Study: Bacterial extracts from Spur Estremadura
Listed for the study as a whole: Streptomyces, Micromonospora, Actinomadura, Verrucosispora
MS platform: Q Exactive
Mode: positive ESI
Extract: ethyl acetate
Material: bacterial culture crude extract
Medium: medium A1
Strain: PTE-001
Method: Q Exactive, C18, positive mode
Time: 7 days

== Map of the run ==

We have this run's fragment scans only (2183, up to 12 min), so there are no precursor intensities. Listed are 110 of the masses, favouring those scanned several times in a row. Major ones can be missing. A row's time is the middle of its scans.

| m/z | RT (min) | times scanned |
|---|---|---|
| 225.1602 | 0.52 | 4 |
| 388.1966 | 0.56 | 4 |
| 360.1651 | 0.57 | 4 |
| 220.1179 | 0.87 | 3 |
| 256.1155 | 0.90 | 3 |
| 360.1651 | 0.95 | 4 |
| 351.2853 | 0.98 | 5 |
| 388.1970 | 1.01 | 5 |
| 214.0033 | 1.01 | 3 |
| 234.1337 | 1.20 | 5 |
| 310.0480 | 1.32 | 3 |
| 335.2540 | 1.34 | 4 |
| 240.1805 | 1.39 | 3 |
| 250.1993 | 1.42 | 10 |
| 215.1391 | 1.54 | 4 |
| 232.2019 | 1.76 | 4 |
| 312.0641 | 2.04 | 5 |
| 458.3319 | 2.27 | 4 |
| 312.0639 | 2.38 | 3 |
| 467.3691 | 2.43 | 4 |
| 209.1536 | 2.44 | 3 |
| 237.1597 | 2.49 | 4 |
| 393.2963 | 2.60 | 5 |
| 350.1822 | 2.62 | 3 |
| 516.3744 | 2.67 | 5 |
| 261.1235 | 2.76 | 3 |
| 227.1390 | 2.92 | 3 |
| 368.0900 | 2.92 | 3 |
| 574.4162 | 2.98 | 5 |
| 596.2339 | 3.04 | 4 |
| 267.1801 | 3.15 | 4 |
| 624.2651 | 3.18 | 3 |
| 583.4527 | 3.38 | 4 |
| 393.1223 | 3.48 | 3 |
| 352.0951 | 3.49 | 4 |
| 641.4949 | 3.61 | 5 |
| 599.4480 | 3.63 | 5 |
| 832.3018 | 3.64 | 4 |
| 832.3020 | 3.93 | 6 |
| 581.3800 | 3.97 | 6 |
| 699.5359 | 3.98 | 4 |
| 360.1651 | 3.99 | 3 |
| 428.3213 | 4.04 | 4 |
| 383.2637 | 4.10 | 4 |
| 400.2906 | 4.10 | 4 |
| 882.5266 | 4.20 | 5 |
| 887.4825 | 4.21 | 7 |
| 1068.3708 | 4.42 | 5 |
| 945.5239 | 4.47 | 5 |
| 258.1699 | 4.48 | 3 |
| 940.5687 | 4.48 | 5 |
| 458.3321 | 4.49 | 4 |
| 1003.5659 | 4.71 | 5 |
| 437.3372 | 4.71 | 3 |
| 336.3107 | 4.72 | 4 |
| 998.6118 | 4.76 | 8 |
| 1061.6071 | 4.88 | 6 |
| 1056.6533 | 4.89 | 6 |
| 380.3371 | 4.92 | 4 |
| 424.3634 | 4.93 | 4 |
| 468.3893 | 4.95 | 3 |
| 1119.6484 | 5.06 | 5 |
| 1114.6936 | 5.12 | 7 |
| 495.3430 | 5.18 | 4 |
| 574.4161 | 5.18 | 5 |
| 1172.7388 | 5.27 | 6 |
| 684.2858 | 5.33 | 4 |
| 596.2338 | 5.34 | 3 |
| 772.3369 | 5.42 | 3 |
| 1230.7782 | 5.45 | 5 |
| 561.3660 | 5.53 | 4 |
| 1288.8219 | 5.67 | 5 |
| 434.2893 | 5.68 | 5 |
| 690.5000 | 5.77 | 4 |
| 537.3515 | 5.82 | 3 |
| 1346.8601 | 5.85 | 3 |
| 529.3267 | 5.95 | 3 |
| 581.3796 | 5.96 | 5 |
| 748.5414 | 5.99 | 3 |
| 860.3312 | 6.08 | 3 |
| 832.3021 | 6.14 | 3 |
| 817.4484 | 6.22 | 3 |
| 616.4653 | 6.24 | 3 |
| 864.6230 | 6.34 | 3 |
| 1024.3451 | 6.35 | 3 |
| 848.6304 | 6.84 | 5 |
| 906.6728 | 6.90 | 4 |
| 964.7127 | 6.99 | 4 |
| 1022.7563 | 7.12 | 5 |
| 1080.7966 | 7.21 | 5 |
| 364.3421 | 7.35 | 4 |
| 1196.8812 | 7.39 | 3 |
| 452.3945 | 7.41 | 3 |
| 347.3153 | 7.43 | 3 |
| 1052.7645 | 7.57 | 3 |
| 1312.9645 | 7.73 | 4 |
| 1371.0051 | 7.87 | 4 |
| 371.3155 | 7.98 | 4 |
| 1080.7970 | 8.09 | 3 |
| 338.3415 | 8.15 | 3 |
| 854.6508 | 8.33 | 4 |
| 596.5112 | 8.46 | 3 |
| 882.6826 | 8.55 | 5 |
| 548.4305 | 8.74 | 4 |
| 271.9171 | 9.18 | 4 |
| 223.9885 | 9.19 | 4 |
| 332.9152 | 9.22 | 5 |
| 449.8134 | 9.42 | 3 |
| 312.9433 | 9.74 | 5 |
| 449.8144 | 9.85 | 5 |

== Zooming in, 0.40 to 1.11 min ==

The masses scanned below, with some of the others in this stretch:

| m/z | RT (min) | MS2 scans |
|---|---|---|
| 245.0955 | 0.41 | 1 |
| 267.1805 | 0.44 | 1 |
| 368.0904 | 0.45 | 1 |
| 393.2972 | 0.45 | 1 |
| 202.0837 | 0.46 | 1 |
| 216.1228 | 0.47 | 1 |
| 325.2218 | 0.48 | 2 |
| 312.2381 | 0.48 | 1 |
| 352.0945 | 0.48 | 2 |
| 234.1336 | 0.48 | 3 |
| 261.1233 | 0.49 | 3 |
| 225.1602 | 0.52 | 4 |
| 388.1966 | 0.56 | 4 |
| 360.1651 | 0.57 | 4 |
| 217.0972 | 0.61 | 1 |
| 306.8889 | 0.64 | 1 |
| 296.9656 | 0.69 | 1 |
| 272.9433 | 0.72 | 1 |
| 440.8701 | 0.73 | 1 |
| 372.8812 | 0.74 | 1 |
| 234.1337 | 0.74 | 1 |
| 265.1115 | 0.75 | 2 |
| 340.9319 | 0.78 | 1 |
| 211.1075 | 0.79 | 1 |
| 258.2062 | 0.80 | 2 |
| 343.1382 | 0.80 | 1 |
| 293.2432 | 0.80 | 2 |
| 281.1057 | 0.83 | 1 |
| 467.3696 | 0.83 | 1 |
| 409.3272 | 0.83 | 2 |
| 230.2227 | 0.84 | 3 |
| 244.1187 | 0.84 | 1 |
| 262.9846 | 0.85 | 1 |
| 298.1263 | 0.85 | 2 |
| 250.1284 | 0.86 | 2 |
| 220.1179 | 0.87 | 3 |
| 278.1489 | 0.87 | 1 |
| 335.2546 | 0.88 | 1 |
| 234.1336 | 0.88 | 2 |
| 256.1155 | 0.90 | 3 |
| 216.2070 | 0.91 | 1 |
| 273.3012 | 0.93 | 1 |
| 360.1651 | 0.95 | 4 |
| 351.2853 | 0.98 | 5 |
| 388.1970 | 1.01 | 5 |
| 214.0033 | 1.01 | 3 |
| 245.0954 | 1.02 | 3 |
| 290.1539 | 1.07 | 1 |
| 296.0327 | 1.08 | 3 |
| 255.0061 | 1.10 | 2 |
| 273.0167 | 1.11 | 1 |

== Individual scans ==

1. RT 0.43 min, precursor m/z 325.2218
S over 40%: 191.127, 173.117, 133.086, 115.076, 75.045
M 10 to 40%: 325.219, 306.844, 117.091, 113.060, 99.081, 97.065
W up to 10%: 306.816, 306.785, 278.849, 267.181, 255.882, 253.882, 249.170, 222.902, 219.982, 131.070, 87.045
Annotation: Ion C15H33O7+, likely [M+H]+ of C15H32O7; structure open. Estimated probability 0.96.
Peak assignments: 325.219: C15H33O7+ (precursor); 249.170: C12H25O5+; 191.127: C9H19O4+; 173.117: C9H17O3+; 133.086: C6H13O3+; 131.070: C6H11O3+; 117.091: C6H13O2+; 115.076: C6H11O2+; 113.060: C6H9O2+; 99.081: C6H11O+; 97.065: C6H9O+; 87.045: C4H7O2+; 75.045: C3H7O2+
Possible structures for C15H32O7 [M+H]+ (probability): 0.12 CC(O)COCC(COCC(C)OCC(C)O)OCC(C)O; 0.05 CC(O)COC(C)COCC(O)COC(C)COC(C)CO; 0.83 something else

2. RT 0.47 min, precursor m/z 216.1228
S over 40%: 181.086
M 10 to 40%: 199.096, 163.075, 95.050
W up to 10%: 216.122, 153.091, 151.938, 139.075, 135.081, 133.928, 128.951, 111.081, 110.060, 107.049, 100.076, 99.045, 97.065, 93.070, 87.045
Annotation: Ion formula C10H18NO4+; adduct and structure open. Estimated probability 1.00.
Peak assignments: 216.122: C10H18NO4+ (precursor); 199.096: C10H15O4+; 181.086: C10H13O3+; 163.075: C10H11O2+; 153.091: C9H13O2+; 139.075: C8H11O2+; 135.081: C9H11O+; 99.045: C5H7O2+; 95.050: C6H7O+; 87.045: C4H7O2+

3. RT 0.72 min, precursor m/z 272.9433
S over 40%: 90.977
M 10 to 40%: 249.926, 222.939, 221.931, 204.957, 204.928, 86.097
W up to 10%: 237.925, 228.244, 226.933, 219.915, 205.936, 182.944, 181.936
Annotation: Reads as inorganic or metal-containing ion. Estimated probability 0.80.

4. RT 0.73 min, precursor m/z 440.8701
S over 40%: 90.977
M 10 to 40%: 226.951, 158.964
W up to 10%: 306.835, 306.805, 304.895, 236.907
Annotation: Reads as inorganic or metal-containing ion. Estimated probability 0.80.

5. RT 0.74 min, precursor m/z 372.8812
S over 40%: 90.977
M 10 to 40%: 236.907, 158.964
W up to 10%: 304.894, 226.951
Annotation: Reads as inorganic or metal-containing ion. Estimated probability 0.80.

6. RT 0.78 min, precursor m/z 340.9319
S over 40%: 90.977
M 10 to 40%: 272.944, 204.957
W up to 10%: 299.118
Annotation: Reads as inorganic or metal-containing ion. Estimated probability 0.80.

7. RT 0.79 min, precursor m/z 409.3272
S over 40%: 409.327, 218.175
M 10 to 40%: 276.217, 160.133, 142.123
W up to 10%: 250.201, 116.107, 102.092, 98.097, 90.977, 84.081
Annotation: Ion C20H45N2O6+, likely [M+H]+ of C20H44N2O6; structure open. Estimated probability 0.83.
Peak assignments: 409.327: C20H45N2O6+ (precursor); 276.217: C14H30NO4+; 250.201: C12H28NO4+; 218.175: C11H24NO3+; 160.133: C8H18NO2+; 142.123: C8H16NO+; 84.081: C5H10N+
Possible structures for C20H44N2O6 [M+H]+ (probability): 0.10 CC(O)COC(C)CN(CCN(CC(C)O)CC(C)OCC(C)O)CC(C)O (in silico); 0.90 something else

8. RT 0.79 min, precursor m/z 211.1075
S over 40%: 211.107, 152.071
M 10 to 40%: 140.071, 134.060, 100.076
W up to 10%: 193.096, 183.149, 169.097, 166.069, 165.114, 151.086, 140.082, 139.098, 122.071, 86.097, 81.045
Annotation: Tentatively CC(=O)NCc1c(CO)cnc(C)c1O (C10H14N2O3, [M+H]+). Estimated probability 0.61. Likely class: Pyridines and derivatives.
Peak assignments: 211.107: C10H15N2O3+ (precursor); 152.071: C8H10NO2+; 151.086: C8H11N2O+; 140.071: C7H10NO2+; 134.060: C8H8NO+; 100.076: C5H10NO+; 81.045: C4H5N2+
Possible structures for C10H14N2O3 [M+H]+ (probability): 0.61 CC(=O)NCc1c(CO)cnc(C)c1O; 0.04 CC(=O)NCc1c(C)cc(C)n(O)c1=O; 0.04 CC(=O)OCc1cnc(C)c(O)c1CN; 0.31 something else

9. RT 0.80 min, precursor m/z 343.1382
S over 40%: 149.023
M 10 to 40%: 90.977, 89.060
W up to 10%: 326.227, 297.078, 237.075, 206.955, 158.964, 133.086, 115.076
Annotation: Ion C16H23O8+, likely [M+H]+ of C16H22O8; structure open. Estimated probability 0.95. Likely class: Benzene and substituted derivatives.
Peak assignments: 149.023: C8H5O3+; 89.060: C4H9O2+
Possible structures for C16H22O8 [M+H]+ (probability): 0.19 bis[2-(2-hydroxyethoxy)ethyl] benzene-1,2-dicarboxylate, O=C(OCCOCCO)c1ccccc1C(=O)OCCOCCO; 0.81 something else

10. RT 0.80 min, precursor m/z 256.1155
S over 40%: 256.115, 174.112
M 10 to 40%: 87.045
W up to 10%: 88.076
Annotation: Likely 2-[2-acetyloxyethyl(2-hydroxyethyl)amino]ethyl acetate, CC(=O)OCCN(CCO)CCOC(C)=O (C10H19NO5, [M+Na]+). Estimated probability 0.79.
Peak assignments: 256.115: C10H19NNaO5+ (precursor); 174.112: C8H16NO3+ (piece *CCN(CCO)CCOC(C)=O); 88.076: C4H10NO+; 87.045: C4H7O2+ (piece *CCOC(C)=O)
Possible structures for C10H19NO5 [M+Na]+ (probability): 0.79 2-[2-acetyloxyethyl(2-hydroxyethyl)amino]ethyl acetate, CC(=O)OCCN(CCO)CCOC(C)=O; 0.21 something else

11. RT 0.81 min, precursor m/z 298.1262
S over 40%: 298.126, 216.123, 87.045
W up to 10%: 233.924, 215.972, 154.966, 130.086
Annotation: Tentatively 2-[bis(2-acetyloxyethyl)amino]ethyl acetate, CC(=O)OCCN(CCOC(C)=O)CCOC(C)=O (C12H21NO6, [M+Na]+). Estimated probability 0.68. Likely class: Carboxylic acids and derivatives.
Peak assignments: 298.126: C12H21NNaO6+ (precursor); 216.123: C10H18NO4+; 130.086: C6H12NO2+; 87.045: C4H7O2+
Possible structures for C12H21NO6 [M+Na]+ (probability): 0.68 2-[bis(2-acetyloxyethyl)amino]ethyl acetate, CC(=O)OCCN(CCOC(C)=O)CCOC(C)=O; 0.32 something else

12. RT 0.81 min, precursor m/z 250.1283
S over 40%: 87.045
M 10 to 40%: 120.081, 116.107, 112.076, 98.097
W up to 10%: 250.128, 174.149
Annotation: Tentative composition C10H20NO6+. Estimated probability 0.57.
Peak assignments: 250.128: C10H20NO6+ (precursor); 120.081: C8H10N+; 116.107: C6H14NO+; 112.076: C6H10NO+; 98.097: C6H12N+; 87.045: C4H7O2+

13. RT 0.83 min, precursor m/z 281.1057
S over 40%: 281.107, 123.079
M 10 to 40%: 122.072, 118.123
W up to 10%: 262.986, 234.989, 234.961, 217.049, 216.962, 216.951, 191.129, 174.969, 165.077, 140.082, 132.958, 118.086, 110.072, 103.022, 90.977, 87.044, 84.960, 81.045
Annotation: Ion C12H17N4O2S+, likely [M+H]+ of C12H16N4O2S; structure open. Estimated probability 0.72.
Peak assignments: 281.107: C12H17N4O2S+ (precursor); 191.129: C10H15N4+; 165.077: C7H9N4O+; 123.079: C6H9N3+•; 122.072: C6H8N3+; 118.086: C5H12NO2+; 103.022: C4H7OS+; 81.045: C4H5N2+
Possible structures (probability): 0.44 Cc1ncc(Cn2c(C)c(CCO)sc2=O)c(N)n1 as [M+H]+; 0.17 Cc1ncc(C[n+]2csc(CCOO)c2C)c(N)n1 as [M]+; 0.39 something else

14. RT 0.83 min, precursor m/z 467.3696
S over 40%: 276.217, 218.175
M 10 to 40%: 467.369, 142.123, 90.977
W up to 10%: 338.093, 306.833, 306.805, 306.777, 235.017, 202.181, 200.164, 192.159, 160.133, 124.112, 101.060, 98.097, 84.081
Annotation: Tentative composition C23H51N2O7+. Estimated probability 0.66.
Peak assignments: 467.369: C23H51N2O7+ (precursor); 276.217: C14H30NO4+; 218.175: C11H24NO3+; 200.164: C11H22NO2+; 160.133: C8H18NO2+; 142.123: C8H16NO+; 124.112: C8H14N+; 98.097: C6H12N+

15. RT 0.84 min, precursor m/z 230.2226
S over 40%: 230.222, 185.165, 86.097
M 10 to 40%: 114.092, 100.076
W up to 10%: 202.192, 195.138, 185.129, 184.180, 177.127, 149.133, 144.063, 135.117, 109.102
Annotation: Ion formula C12H28N3O+; adduct and structure open. Estimated probability 0.96.
Peak assignments: 230.222: C12H28N3O+ (precursor); 185.165: C10H21N2O+; 184.180: C10H22N3+; 114.092: C6H12NO+; 100.076: C5H10NO+; 86.097: C5H12N+

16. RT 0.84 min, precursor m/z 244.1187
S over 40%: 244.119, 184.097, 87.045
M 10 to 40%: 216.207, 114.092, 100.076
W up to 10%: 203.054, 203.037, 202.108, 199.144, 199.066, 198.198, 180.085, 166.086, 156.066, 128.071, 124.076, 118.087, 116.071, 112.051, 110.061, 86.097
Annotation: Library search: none. No formula scored well. Mass differences fit C2H4O2 to 184.097. Low-mass fragments fit 166.086 C9H12NO2+, 124.076 C7H10NO+, 114.092 C6H12NO+, 100.076 C5H10NO+.

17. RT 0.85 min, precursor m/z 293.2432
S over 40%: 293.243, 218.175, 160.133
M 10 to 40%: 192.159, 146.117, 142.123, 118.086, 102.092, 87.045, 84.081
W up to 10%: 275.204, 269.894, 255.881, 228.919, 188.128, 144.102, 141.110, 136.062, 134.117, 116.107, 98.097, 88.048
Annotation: Likely Edetol, CC(O)CN(CCN(CC(C)O)CC(C)O)CC(C)O (C14H32N2O4, [M+H]+). Estimated probability 0.72. Likely class: Organonitrogen compounds.
Peak assignments: 293.243: C14H33N2O4+ (precursor); 218.175: C11H24NO3+; 192.159: C9H22NO3+; 160.133: C8H18NO2+ (piece *CCN(CC(C)O)CC(C)O); 146.117: C7H16NO2+ (piece *CN(CC(C)O)CC(C)O); 144.102: C7H14NO2+; 142.123: C8H16NO+; 134.117: C6H16NO2+ (piece *N(CC(C)O)CC(C)O); 118.086: C5H12NO2+; 116.107: C6H14NO+; 102.092: C5H12NO+; 98.097: C6H12N+; 87.045: C4H7O2+; 84.081: C5H10N+
Possible structures for C14H32N2O4 [M+H]+ (probability): 0.72 Edetol, CC(O)CN(CCN(CC(C)O)CC(C)O)CC(C)O; 0.04 CCC(O)N(CCN(C(O)CC)C(O)CC)C(O)CC; 0.24 something else

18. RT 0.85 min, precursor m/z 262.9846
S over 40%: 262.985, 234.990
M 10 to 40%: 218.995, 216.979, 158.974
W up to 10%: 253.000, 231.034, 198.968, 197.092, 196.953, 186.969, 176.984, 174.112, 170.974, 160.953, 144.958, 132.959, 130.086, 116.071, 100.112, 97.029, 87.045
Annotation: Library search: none. No formula scored well. Mass differences fit CO to 234.990, CO2 to 218.995, CH2O2 to 216.979.

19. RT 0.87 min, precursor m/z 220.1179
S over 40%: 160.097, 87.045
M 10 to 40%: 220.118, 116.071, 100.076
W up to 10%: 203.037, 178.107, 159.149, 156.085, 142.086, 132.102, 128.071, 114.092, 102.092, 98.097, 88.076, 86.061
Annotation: Ion C9H18NO5+, likely [M+H]+ of C9H17NO5; structure open. Estimated probability 0.96. Likely class: Carboxylic acids and derivatives.
Peak assignments: 220.118: C9H18NO5+ (precursor); 160.097: C7H14NO3+; 132.102: C6H14NO2+; 128.071: C6H10NO2+; 116.071: C5H10NO2+; 102.092: C5H12NO+; 100.076: C5H10NO+; 88.076: C4H10NO+; 87.045: C4H7O2+

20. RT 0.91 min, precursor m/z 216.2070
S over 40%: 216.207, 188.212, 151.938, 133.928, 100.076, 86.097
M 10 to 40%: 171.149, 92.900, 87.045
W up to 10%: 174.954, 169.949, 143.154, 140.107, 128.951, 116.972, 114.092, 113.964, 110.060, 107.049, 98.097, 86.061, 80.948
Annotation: Tentative composition C11H26N3O+. Estimated probability 0.60.
Peak assignments: 216.207: C11H26N3O+ (precursor); 188.212: C10H26N3+; 171.149: C9H19N2O+; 143.154: C8H19N2+; 114.092: C6H12NO+; 110.060: C6H8NO+; 100.076: C5H10NO+; 98.097: C6H12N+; 86.097: C5H12N+

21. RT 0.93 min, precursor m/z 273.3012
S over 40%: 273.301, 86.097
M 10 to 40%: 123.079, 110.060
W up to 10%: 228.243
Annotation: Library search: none. Ranked ion formulas (unconfirmed): C15H37N4+, score 0.65. If right, neutral C15H36N4, [M+H]+. Assuming C15H37N4+: peaks explained: 228.243 C13H30N3+, 86.097 C5H12N+.

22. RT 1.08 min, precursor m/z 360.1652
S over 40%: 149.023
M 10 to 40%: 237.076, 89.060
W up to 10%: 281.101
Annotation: Tentatively bis[2-(2-hydroxyethoxy)ethyl] benzene-1,2-dicarboxylate, O=C(OCCOCCO)c1ccccc1C(=O)OCCOCCO or a related isomer (C16H22O8, [M+NH4]+). Estimated probability 0.52. Likely class: Benzene and substituted derivatives.
Peak assignments: 149.023: C8H5O3+; 89.060: C4H9O2+
Possible structures for C16H22O8 [M+NH4]+ (probability): 0.27 bis[2-(2-hydroxyethoxy)ethyl] benzene-1,2-dicarboxylate, O=C(OCCOCCO)c1ccccc1C(=O)OCCOCCO; 0.73 something else

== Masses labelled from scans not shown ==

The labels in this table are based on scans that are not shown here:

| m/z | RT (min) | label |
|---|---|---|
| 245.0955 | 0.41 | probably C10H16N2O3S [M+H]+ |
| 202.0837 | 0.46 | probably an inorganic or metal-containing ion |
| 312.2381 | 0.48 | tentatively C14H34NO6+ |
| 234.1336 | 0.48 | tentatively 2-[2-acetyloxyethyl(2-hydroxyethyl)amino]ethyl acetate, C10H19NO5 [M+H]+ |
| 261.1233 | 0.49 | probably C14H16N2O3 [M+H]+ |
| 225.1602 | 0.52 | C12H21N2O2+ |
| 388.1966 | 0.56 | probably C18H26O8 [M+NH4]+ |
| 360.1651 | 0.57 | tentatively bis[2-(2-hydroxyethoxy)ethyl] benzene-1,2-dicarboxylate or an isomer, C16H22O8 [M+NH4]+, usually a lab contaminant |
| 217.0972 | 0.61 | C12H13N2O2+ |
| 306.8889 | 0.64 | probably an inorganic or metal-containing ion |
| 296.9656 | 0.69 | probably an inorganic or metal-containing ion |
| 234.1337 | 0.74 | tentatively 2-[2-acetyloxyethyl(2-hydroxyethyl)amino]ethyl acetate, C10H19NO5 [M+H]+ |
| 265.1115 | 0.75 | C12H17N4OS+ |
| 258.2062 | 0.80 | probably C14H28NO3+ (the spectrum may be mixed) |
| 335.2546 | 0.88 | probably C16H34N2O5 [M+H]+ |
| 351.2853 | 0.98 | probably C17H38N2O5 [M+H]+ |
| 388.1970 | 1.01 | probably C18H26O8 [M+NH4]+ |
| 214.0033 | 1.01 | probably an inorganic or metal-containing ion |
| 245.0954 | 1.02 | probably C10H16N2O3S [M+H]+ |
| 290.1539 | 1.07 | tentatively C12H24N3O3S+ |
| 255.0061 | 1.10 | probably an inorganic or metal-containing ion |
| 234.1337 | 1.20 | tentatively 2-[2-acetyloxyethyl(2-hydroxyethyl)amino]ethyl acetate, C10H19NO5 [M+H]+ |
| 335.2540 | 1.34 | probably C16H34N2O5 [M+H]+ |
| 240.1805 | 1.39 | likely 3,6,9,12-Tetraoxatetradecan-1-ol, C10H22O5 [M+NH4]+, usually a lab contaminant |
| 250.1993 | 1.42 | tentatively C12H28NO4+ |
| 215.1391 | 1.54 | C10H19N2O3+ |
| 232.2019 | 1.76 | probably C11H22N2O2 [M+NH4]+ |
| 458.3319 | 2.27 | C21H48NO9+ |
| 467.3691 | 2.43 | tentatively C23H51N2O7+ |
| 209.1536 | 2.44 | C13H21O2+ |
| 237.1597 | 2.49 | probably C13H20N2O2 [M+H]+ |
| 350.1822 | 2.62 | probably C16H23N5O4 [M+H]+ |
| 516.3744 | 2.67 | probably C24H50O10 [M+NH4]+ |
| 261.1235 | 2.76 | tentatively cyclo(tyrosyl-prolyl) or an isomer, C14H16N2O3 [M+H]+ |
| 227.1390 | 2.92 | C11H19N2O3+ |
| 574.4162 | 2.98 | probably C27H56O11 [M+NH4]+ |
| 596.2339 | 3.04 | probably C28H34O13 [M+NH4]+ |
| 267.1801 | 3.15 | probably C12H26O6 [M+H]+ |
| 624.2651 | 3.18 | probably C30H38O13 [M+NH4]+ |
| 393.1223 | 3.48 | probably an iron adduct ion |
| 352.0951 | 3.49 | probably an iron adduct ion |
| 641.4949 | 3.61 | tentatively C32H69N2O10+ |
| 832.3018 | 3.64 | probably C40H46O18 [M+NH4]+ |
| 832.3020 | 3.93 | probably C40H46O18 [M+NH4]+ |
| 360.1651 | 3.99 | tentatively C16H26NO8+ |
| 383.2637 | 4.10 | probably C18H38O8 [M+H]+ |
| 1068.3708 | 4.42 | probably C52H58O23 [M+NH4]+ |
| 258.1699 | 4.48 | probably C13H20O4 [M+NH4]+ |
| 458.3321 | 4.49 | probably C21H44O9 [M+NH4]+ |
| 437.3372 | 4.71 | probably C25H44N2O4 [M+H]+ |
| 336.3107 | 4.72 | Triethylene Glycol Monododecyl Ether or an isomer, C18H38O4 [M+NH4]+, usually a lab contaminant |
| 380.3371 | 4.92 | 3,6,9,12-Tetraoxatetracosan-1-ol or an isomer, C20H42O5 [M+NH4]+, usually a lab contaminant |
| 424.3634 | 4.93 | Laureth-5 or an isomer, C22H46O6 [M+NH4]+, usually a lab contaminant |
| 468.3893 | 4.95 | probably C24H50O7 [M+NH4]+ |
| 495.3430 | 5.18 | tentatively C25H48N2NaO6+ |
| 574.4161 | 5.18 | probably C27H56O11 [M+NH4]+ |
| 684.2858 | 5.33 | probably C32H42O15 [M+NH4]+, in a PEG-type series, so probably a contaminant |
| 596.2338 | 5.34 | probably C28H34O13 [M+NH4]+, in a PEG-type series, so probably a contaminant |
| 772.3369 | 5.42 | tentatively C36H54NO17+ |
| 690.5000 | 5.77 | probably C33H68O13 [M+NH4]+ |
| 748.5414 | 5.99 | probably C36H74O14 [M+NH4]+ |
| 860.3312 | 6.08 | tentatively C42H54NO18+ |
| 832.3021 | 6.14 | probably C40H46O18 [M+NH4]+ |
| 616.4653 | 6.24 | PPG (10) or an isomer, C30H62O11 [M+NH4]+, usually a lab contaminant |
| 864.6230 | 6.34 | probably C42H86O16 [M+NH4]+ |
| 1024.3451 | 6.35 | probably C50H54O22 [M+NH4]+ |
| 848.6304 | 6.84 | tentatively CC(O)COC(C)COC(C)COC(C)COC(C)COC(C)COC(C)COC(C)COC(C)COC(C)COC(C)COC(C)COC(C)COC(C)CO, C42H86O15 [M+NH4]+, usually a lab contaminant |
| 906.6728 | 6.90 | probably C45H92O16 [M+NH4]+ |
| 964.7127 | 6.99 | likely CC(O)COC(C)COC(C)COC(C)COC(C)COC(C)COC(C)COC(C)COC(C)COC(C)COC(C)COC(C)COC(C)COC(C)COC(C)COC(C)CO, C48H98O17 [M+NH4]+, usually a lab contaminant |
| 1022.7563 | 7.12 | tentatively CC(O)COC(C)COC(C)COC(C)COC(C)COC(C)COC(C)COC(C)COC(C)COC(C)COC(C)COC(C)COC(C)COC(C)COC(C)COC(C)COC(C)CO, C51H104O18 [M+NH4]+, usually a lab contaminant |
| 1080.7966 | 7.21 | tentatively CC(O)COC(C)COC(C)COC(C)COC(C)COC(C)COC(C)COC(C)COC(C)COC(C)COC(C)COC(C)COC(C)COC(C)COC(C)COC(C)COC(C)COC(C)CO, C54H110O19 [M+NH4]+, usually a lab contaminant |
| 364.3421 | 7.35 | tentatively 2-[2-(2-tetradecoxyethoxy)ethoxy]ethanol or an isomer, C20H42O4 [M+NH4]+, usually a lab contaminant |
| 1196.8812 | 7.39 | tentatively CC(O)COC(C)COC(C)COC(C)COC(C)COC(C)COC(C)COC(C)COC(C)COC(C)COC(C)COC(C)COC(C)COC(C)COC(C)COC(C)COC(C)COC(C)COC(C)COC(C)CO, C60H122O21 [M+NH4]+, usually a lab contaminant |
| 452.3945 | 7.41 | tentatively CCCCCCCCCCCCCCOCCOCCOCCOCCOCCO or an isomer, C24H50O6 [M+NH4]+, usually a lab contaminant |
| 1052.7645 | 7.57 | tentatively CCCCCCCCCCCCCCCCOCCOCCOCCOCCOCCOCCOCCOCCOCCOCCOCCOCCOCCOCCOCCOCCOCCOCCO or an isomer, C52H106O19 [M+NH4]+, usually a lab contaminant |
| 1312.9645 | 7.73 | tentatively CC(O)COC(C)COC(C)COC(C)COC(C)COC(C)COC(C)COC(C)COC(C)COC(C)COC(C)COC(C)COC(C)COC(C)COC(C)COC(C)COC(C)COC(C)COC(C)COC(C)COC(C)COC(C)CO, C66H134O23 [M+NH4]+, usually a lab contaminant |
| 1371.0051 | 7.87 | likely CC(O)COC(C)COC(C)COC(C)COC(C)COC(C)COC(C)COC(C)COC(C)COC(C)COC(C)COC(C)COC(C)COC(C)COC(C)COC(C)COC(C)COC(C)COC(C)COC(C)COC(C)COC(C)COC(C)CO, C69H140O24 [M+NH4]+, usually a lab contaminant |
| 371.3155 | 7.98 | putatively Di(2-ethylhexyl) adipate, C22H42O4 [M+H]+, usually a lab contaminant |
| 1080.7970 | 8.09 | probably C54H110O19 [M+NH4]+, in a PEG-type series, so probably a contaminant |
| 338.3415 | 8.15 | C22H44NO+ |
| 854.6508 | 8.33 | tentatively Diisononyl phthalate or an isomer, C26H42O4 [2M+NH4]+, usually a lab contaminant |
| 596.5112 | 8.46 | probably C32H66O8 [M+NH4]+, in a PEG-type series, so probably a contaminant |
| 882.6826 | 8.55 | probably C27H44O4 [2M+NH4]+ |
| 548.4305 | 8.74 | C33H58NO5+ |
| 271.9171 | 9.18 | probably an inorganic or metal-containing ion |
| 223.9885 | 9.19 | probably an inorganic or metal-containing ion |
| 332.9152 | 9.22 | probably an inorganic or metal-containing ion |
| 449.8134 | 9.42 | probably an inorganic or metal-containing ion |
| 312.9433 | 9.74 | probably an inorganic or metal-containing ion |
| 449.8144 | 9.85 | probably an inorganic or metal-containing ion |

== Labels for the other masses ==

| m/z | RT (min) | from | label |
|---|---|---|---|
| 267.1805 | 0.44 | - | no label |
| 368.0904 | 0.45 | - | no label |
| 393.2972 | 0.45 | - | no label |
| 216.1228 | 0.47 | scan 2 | C10H18NO4+ |
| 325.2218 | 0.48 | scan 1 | probably C15H32O7 [M+H]+ |
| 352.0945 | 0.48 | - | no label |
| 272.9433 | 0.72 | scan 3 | probably an inorganic or metal-containing ion |
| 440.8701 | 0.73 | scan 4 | probably an inorganic or metal-containing ion |
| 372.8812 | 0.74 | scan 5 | probably an inorganic or metal-containing ion |
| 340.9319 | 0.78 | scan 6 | probably an inorganic or metal-containing ion |
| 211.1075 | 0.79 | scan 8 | tentatively CC(=O)NCc1c(CO)cnc(C)c1O, C10H14N2O3 [M+H]+ |
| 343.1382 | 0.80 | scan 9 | probably C16H22O8 [M+H]+ |
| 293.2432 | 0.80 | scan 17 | likely Edetol, C14H32N2O4 [M+H]+, usually a lab contaminant |
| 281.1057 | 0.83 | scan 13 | probably C12H16N4O2S [M+H]+ |
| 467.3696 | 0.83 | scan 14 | tentatively C23H51N2O7+ |
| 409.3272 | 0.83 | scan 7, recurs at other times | probably C20H44N2O6 [M+H]+ (perhaps background, or a peak's tail) |
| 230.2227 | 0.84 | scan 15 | C12H28N3O+ |
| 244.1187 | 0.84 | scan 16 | no label |
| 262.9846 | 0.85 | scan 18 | no label |
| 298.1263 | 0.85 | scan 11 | tentatively 2-[bis(2-acetyloxyethyl)amino]ethyl acetate, C12H21NO6 [M+Na]+, usually a lab contaminant |
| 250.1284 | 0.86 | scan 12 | tentatively C10H20NO6+ |
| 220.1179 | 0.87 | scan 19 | probably C9H17NO5 [M+H]+ |
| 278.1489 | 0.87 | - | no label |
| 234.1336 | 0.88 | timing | probably [M+H]+ of the molecule that gives 256.1155 (C10H19NO5) |
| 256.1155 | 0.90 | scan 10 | likely 2-[2-acetyloxyethyl(2-hydroxyethyl)amino]ethyl acetate, C10H19NO5 [M+Na]+ |
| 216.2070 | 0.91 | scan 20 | tentatively C11H26N3O+ |
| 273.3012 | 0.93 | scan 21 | no label |
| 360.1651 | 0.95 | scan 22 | tentatively bis[2-(2-hydroxyethoxy)ethyl] benzene-1,2-dicarboxylate or an isomer, C16H22O8 [M+NH4]+, usually a lab contaminant |
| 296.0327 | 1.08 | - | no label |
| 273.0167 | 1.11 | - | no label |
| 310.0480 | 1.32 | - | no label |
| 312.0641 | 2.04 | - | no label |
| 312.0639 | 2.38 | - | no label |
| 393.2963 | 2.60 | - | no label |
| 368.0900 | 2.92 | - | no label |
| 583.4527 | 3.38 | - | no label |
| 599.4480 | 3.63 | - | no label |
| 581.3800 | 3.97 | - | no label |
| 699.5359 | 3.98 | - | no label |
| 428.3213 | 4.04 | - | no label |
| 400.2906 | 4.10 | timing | probably [M+NH4]+ of the molecule that gives 383.2637 (C18H38O8) |
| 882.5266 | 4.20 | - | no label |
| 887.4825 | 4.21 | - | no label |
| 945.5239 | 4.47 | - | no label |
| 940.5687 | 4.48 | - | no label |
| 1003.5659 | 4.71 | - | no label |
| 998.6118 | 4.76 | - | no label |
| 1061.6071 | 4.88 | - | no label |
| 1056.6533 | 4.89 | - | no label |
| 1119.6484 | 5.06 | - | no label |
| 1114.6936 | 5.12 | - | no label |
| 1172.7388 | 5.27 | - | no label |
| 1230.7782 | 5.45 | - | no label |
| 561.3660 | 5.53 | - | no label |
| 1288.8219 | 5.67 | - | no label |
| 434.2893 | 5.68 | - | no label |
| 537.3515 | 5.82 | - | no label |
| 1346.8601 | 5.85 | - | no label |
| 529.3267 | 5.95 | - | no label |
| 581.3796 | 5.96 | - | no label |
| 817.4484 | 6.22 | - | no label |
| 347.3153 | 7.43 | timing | probably [M+H]+ of the molecule that gives 364.3421 (tentatively 2-[2-(2-tetradecoxyethoxy)ethoxy]ethanol or an isomer), usually a lab contaminant |

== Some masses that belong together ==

- At 0.90 min, 2 masses probably come from one molecule, likely 2-[2-acetyloxyethyl(2-hydroxyethyl)amino]ethyl acetate (C10H19NO5): 256.1155 [M+Na]+ and 234.1336 [M+H]+.
- At 4.10 min, 2 masses probably come from one molecule, C18H38O8: 383.2637 [M+H]+ and 400.2906 [M+NH4]+.
- At 7.35 min, 2 masses probably come from one molecule, tentatively 2-[2-(2-tetradecoxyethoxy)ethoxy]ethanol or an isomer (C20H42O4), usually a lab contaminant: 364.3421 [M+NH4]+ and 347.3153 [M+H]+.